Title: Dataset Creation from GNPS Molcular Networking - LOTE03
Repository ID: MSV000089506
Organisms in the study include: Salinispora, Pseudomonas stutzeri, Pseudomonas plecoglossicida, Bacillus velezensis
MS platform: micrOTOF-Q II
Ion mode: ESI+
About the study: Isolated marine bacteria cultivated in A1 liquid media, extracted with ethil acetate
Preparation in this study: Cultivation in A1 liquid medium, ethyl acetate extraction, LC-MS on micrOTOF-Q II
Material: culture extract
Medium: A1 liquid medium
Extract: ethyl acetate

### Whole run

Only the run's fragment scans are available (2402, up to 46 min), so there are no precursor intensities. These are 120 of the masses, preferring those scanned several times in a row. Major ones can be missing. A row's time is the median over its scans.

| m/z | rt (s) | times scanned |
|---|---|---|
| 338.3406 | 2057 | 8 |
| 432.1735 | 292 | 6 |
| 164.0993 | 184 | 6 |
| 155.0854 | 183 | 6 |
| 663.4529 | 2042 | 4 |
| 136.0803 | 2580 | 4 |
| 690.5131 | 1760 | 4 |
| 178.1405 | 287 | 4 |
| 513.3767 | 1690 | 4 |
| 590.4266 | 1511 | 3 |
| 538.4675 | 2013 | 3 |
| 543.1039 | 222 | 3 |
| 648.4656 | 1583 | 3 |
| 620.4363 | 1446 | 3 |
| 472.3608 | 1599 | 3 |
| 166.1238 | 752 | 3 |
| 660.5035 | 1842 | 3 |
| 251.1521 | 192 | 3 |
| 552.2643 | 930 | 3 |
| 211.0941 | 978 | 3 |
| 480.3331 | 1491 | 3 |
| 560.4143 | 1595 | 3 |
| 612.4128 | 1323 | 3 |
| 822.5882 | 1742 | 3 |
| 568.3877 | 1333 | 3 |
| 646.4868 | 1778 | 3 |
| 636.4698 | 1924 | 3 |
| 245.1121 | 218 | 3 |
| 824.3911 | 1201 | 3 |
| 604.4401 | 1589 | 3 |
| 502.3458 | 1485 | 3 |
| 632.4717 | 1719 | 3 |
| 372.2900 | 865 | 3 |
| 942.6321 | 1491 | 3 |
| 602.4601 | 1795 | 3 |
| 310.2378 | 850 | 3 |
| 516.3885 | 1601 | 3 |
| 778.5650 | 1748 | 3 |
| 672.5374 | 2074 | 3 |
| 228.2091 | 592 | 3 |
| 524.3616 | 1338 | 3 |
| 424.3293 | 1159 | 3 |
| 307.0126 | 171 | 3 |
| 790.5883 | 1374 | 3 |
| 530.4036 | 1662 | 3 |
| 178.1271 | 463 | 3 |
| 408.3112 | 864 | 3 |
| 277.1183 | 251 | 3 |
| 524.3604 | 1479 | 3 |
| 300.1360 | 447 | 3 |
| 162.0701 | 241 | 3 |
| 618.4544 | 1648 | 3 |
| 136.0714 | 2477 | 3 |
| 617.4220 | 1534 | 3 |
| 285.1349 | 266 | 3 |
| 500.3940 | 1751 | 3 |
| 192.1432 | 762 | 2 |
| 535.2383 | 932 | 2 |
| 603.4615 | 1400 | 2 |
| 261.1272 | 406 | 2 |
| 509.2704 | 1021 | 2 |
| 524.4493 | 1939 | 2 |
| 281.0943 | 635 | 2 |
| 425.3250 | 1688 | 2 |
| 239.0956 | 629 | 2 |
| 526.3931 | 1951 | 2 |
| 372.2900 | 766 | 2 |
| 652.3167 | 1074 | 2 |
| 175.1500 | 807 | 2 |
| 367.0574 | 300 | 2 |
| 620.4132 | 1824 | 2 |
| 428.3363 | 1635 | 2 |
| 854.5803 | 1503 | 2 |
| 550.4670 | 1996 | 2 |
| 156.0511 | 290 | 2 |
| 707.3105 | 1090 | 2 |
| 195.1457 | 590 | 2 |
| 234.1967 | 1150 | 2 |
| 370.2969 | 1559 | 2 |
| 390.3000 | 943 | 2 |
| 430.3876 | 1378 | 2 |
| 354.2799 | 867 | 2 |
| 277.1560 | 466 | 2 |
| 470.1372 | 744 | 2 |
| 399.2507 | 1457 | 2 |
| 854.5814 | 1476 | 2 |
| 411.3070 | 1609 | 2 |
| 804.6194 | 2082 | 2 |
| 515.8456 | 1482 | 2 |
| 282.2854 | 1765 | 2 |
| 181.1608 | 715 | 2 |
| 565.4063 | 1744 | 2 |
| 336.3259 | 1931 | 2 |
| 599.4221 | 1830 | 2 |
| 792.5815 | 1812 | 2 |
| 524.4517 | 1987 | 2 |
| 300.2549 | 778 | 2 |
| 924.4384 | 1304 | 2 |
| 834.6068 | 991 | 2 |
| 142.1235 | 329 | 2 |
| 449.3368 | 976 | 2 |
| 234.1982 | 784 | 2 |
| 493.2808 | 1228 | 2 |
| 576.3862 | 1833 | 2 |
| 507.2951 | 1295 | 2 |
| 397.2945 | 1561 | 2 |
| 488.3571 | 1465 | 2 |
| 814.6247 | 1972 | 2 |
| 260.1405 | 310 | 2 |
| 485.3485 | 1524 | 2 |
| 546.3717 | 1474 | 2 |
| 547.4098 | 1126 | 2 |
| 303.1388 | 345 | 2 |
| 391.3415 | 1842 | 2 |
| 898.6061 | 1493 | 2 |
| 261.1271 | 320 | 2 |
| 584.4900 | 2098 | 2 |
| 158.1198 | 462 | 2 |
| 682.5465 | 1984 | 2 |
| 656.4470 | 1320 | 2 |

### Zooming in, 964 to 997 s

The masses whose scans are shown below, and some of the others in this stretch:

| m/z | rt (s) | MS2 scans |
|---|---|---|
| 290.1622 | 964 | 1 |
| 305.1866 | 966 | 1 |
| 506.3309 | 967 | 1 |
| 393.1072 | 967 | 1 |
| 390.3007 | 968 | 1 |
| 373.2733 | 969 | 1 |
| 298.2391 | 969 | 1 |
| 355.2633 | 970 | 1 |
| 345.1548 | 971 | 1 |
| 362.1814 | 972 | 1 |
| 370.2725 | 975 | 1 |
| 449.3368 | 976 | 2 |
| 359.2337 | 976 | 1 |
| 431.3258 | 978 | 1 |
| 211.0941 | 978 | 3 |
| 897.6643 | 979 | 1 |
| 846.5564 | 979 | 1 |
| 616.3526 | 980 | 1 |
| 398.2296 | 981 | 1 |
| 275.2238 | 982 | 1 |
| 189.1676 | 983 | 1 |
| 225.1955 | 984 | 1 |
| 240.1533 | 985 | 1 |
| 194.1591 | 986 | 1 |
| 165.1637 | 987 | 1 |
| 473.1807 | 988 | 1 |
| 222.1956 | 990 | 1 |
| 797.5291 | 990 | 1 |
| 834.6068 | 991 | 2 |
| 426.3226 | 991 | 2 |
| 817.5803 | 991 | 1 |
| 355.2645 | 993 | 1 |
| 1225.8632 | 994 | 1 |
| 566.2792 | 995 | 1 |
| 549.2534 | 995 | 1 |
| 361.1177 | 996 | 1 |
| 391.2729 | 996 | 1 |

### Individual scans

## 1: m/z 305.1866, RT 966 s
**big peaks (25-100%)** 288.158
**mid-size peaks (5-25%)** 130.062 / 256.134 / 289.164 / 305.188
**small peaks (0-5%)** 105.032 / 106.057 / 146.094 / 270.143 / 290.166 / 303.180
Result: Precursor loses NH3 to 288.158. Candidate ion formulas, none certain: C17H25N2O3+, score 0.88. Top candidate: [M+H]+ of C17H24N2O3. If C17H25N2O3+: peaks explained: 288.158 C17H22NO3+, 256.134 C16H18NO2+.

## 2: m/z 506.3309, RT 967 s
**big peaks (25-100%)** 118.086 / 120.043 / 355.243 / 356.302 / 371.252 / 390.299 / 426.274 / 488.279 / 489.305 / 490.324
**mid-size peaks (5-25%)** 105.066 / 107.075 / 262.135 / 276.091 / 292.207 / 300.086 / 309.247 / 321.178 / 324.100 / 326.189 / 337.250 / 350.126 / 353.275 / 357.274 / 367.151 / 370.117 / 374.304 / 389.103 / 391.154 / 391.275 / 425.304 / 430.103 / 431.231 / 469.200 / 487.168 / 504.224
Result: Precursor loses NH3 to 489.305. Low-mass fragments fit 118.086 C5H12NO2+.

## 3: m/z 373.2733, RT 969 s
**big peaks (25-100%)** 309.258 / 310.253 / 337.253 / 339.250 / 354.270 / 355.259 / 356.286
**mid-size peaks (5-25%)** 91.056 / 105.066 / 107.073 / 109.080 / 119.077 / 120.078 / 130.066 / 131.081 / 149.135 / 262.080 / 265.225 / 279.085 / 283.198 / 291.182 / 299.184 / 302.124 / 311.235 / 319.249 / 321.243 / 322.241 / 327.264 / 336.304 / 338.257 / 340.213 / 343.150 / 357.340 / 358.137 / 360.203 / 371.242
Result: Best ion formula, uncertain: C24H37O3+.

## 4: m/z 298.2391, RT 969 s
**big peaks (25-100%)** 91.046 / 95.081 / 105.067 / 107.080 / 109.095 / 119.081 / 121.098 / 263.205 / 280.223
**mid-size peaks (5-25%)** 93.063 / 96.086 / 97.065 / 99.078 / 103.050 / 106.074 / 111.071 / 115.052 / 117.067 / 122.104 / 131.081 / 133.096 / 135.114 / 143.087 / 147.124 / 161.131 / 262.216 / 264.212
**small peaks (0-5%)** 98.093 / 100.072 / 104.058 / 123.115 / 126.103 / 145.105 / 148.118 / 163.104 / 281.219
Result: No confident match or formula.

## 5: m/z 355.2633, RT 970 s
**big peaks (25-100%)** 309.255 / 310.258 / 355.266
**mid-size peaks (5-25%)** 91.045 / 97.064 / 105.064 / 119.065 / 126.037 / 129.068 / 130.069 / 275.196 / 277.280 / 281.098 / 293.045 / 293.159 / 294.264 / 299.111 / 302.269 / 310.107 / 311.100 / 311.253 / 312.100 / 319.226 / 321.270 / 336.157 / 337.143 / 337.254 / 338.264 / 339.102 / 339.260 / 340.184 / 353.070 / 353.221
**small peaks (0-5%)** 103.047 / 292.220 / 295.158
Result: Best ion formula, uncertain: C24H35O2+. This ion alone may not settle the call. Confidence 0.64.
Peaks:
- 355.266 C24H35O2+ precursor
- 337.254 C24H33O+ loss of H2O
- 309.255 C23H33+ loss of CH2O2
- 97.064 C6H9O+

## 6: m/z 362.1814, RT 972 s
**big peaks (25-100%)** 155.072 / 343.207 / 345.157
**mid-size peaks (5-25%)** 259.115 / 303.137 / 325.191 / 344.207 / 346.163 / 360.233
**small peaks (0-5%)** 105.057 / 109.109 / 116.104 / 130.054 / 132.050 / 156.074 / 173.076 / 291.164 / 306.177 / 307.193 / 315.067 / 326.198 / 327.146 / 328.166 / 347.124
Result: Unknown.

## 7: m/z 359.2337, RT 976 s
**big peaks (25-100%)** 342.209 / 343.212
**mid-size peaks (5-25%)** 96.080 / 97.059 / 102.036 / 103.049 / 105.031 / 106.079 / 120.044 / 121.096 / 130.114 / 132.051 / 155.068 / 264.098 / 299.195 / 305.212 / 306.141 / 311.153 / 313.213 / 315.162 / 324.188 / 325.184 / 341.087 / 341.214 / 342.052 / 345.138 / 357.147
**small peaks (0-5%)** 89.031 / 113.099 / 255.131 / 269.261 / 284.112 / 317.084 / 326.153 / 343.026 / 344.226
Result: Precursor loses NH3 to 342.209. Candidate ion formulas, none certain: C21H31N2O3+, score 0.66. Top candidate: [M+H]+ of C21H30N2O3. If C21H31N2O3+: fragment formulas: 342.209 C21H28NO3+, 305.212 C19H29O3+, 121.096 C4H13N2O2+, 120.044 C7H6NO+, 105.031 C2H5N2O3+, 103.049 C3H7N2O2+, 102.036 C7H4N+, 96.080 C6H10N+.

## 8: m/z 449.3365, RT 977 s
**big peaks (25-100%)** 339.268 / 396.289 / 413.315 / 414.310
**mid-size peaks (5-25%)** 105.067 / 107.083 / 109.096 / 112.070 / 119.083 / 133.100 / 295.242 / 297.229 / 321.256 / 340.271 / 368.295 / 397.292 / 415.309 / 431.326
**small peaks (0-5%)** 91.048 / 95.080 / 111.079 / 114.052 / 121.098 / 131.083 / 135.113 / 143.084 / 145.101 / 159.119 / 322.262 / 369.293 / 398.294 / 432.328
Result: C26H45N2O4+; most likely C26H44N2O4 as [M+H]+. No structure assigned. Confidence 0.76.
Peaks:
- 431.326 C26H43N2O3+ loss of H2O
- 413.315 C26H41N2O2+ loss of 2 H2O
- 396.289 C26H38NO2+ loss of 2 H2O + NH3
- 368.295 C25H38NO+
- 295.242 C17H31N2O2+
- 133.100 C10H13+
- 121.098 C4H13N2O2+
- 119.083 C4H11N2O2+
- 107.083 C3H11N2O2+
- 105.067 C3H9N2O2+

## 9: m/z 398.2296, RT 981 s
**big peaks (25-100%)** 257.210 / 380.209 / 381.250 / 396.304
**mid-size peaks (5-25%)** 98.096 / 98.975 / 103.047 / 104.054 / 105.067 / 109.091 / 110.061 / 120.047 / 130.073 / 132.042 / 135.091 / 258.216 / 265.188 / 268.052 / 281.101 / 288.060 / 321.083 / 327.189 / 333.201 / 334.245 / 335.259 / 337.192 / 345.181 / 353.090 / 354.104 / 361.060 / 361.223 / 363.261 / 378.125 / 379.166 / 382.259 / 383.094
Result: Lipid: LPE 12:0 (C17H36NO7P, [M+H]+). Branching and the place of the chain on the backbone are not determined.
Peaks:
- 345.181 C17H30O5P+ loss of 2 H2O + NH3
- 257.210 C15H29O3+
- 110.061 C6H8NO+
- 98.096 C6H12N+

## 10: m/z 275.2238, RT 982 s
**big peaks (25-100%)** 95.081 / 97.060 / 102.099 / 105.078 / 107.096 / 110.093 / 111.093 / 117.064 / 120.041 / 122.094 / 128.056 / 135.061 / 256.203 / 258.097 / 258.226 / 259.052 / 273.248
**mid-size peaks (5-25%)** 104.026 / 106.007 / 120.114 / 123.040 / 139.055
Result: Low-mass fragments fit 111.093 C6H11N2+.

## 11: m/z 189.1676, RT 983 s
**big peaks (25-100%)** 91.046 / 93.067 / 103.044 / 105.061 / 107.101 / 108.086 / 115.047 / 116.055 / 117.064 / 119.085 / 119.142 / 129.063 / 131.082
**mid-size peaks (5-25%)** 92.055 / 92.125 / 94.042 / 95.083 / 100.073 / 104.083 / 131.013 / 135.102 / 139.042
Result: No annotation.

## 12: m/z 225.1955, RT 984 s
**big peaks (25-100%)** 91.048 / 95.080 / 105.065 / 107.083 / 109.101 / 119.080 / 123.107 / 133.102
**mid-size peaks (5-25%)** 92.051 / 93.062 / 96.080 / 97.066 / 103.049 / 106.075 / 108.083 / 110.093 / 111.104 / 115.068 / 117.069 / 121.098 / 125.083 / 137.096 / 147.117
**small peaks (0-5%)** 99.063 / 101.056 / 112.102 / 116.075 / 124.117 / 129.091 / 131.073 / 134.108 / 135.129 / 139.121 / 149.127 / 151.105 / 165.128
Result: Unassigned.

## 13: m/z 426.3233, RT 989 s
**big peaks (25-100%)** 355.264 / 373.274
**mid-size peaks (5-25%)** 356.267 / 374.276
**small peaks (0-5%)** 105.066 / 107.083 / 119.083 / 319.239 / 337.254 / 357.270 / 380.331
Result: Tentative: cholic acid (C24H40O5, [M+NH4]+), CC(CCC(=O)O)C1CCC2C3C(O)CC4CC(O)CCC4(C)C3CC(O)C12C, or a close isomer.
Peaks:
- 373.274 C24H37O3+ loss of 2 H2O + NH3
- 355.264 C24H35O2+
- 337.254 C24H33O+

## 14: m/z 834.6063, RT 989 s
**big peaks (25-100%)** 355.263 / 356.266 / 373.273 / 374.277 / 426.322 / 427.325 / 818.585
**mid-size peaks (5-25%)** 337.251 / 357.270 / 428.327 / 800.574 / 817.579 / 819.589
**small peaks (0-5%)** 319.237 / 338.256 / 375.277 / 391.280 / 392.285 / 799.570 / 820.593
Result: Elutes with scan 13, and the two masses fit one molecule, C24H40O5, as [M+NH4]+ there and [2M+NH4]+ here. The ion is then C48H84NO10+.
Peaks:
- 818.585 C47H80NO10+ loss of CH4
- 817.579 C48H81O10+ loss of NH3
- 800.574 C47H78NO9+
- 426.322 C24H44NO5+
- 373.273 C24H37O3+
- 355.263 C24H35O2+
- 337.251 C24H33O+

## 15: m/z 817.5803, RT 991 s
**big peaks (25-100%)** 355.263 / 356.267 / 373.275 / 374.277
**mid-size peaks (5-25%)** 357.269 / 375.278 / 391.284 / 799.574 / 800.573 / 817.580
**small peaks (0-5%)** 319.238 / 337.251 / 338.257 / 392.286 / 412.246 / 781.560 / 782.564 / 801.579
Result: Comes out with scan 13, and together they fit one molecule, C24H40O5, as [M+NH4]+ there and [2M+H]+ here. That would make the ion C48H81O10+.
Peaks:
- 817.580 C48H81O10+ precursor
- 799.574 C48H79O9+ loss of H2O
- 391.284 C24H39O4+
- 373.275 C24H37O3+
- 355.263 C24H35O2+
- 337.251 C24H33O+

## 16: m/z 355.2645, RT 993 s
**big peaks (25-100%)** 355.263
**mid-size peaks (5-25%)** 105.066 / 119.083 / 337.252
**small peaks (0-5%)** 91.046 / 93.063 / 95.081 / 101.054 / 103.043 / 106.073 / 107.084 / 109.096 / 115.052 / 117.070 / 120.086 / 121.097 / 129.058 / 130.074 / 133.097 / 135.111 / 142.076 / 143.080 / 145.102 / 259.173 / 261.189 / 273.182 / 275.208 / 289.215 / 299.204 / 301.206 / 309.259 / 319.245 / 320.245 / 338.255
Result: Best ion formula, uncertain: C24H35O2+. This ion alone may not settle the call.

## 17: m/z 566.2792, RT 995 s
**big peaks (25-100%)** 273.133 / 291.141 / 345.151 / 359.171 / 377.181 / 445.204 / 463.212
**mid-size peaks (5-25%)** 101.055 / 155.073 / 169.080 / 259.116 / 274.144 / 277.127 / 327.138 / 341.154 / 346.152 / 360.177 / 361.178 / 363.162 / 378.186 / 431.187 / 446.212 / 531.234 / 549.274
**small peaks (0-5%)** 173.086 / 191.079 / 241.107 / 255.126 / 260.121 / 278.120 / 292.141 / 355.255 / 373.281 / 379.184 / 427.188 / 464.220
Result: Candidate ion formulas, none certain: C32H40NO8+, score 0.09.

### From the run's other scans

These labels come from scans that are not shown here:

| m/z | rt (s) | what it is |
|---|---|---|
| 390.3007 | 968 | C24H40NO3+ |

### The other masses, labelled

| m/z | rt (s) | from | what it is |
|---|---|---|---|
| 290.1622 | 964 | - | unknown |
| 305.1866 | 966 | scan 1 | unknown |
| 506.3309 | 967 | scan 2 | unknown |
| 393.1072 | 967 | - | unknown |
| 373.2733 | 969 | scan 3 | tentatively C24H37O3+ |
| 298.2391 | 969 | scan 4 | unknown |
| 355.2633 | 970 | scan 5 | tentatively C24H35O2+ |
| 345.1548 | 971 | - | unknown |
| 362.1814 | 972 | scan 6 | unknown |
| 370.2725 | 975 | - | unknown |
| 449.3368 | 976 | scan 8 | probably C26H44N2O4 [M+H]+ |
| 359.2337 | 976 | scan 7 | unknown |
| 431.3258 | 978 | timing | probably [M+H-H2O]+ of the molecule that gives 449.3368 (C26H44N2O4) |
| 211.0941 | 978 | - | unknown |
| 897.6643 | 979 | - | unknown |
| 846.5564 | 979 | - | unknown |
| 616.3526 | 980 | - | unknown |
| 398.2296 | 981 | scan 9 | LPE 12:0, C17H36NO7P [M+H]+ |
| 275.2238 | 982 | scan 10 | unknown |
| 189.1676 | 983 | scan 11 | unknown |
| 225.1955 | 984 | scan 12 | unknown |
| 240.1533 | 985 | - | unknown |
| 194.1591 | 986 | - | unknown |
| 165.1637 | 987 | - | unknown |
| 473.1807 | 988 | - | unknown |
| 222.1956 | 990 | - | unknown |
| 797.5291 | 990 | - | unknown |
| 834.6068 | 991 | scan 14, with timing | probably [2M+NH4]+ of the molecule that gives 426.3226 (tentatively cholic acid or an isomer) |
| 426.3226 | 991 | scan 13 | tentatively cholic acid or an isomer, C24H40O5 [M+NH4]+ |
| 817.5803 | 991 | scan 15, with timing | probably [2M+H]+ of the molecule that gives 426.3226 (tentatively cholic acid or an isomer) |
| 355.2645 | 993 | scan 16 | tentatively C24H35O2+ |
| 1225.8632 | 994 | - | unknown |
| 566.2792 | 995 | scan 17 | unknown |
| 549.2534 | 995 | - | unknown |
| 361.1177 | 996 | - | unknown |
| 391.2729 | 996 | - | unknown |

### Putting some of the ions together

- At 976 s, 2 masses probably come from one molecule, C26H44N2O4: 449.3368 [M+H]+ and 431.3258 [M+H-H2O]+.
- At 991 s, 3 masses probably come from one molecule, tentatively cholic acid or an isomer (C24H40O5): 426.3226 [M+NH4]+, 817.5803 [2M+H]+ and 834.6068 [2M+NH4]+.